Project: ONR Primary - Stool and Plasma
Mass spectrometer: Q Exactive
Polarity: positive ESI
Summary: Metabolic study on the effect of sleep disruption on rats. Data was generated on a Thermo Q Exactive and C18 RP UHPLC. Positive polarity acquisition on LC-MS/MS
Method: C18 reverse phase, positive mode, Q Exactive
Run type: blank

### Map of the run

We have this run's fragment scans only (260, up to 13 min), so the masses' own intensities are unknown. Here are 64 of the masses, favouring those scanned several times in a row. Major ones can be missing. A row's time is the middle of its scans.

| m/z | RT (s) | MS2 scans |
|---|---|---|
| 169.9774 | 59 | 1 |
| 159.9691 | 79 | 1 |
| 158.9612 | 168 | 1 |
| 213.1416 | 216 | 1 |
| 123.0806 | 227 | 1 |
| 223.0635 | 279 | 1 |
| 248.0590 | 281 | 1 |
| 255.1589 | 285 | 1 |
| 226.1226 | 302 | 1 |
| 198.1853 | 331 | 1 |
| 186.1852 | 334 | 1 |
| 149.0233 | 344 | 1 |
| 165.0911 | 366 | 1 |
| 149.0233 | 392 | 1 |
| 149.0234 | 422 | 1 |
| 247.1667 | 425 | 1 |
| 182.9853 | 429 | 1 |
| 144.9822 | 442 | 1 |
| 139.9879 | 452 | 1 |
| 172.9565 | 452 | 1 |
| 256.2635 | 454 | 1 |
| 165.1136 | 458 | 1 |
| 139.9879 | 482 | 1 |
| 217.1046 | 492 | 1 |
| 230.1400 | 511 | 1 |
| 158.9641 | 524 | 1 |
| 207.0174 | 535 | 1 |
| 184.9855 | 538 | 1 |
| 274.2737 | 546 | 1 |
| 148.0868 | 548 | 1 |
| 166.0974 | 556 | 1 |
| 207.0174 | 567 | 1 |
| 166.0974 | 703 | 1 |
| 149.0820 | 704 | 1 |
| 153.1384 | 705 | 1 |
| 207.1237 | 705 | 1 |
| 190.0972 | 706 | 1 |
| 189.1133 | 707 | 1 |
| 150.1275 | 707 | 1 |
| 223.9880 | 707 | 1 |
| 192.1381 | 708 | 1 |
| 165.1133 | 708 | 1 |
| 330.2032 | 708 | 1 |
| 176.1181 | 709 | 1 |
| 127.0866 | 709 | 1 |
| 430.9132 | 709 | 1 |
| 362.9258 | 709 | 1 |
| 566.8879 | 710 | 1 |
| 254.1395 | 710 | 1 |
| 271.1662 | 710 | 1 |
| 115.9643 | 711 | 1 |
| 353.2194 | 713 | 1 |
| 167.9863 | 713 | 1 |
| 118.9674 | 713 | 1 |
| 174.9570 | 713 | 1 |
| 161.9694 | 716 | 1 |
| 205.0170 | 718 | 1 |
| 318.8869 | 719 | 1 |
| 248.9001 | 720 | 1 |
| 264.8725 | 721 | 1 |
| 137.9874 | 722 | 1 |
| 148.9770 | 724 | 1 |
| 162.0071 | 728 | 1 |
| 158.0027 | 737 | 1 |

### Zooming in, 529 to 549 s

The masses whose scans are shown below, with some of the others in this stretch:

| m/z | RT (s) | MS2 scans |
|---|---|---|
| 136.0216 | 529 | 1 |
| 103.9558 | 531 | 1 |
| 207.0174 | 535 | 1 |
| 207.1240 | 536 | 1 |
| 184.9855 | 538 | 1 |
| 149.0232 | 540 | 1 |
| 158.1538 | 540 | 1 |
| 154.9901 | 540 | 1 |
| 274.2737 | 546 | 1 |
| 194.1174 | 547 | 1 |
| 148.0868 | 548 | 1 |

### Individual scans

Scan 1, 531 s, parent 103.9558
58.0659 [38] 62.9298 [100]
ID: Likely inorganic or metal-containing ion. A better scan would help confirm this. Confidence 0.69.

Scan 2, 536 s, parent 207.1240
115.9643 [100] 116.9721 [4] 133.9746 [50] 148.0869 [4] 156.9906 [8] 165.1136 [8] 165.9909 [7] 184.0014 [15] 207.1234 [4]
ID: The ion is C10H15N4O+. Another ion of the same compound would help confirm this. Much of the strong signal is not assigned to this ion.

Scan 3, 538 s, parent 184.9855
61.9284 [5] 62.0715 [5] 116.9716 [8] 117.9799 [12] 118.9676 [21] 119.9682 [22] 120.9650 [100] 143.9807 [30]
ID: Likely inorganic or metal-containing ion. Confidence 0.80.

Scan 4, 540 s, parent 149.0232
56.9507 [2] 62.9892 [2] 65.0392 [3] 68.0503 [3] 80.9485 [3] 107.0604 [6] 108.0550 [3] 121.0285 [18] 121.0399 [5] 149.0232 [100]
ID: Assigned ions: 121.0285 C7H5O2+, 65.0392 C5H5+. The ion is C8H5O3+.

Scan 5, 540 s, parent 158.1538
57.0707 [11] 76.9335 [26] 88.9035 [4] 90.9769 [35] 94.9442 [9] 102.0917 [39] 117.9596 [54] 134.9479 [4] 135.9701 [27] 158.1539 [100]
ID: Fragment formulas: 102.0917 C5H12NO+, 57.0707 C4H9+. Ion C9H20NO+, likely [M+H]+ of C9H19NO; structure open.

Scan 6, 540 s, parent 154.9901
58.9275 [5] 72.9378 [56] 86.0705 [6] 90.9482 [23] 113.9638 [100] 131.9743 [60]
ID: Likely inorganic or metal-containing ion. Confidence 0.80.

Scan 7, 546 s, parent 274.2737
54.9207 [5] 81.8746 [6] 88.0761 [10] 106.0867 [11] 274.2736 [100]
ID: [M+H]+ of C16H35NO2; a weak lead is Lauryldiethanolamine, CCCCCCCCCCCCN(CCO)CCO or something close to it. Confidence 0.52.

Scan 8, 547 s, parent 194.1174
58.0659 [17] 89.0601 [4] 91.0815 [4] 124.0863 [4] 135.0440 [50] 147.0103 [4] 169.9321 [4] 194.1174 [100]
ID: Fragments: 135.0440 C8H7O2+, 58.0659 C3H8N+. Best ion formula, uncertain: C11H16NO2+. Confidence 0.66.
Possible structures for C11H16NO2 [M]+ (probability):
(3-carboxyphenyl)methyl-trimethylazanium, C[N+](C)(C)Cc1cccc(C(=O)O)c1 0.47
(4-carboxyphenyl)methyl-trimethylazanium, C[N+](C)(C)Cc1ccc(C(=O)O)cc1 0.05
none of these 0.48

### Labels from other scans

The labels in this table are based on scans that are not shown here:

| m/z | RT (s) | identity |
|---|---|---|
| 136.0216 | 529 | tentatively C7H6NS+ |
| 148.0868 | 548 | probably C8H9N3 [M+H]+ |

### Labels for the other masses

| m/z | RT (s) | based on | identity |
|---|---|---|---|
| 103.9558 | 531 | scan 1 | probably an inorganic or metal-containing ion |
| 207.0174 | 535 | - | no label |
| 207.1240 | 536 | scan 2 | probably C10H15N4O+ (the spectrum may be mixed) |
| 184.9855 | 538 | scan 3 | probably an inorganic or metal-containing ion |
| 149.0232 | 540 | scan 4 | probably C8H5O3+ |
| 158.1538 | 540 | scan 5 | probably C9H19NO [M+H]+ |
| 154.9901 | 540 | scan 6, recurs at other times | probably an inorganic or metal-containing ion (perhaps background, or a peak's tail) |
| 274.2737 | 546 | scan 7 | tentatively Lauryldiethanolamine or an isomer, C16H35NO2 [M+H]+, usually a lab contaminant |
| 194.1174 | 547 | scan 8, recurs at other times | tentatively C11H16NO2+ (perhaps background, or a peak's tail) |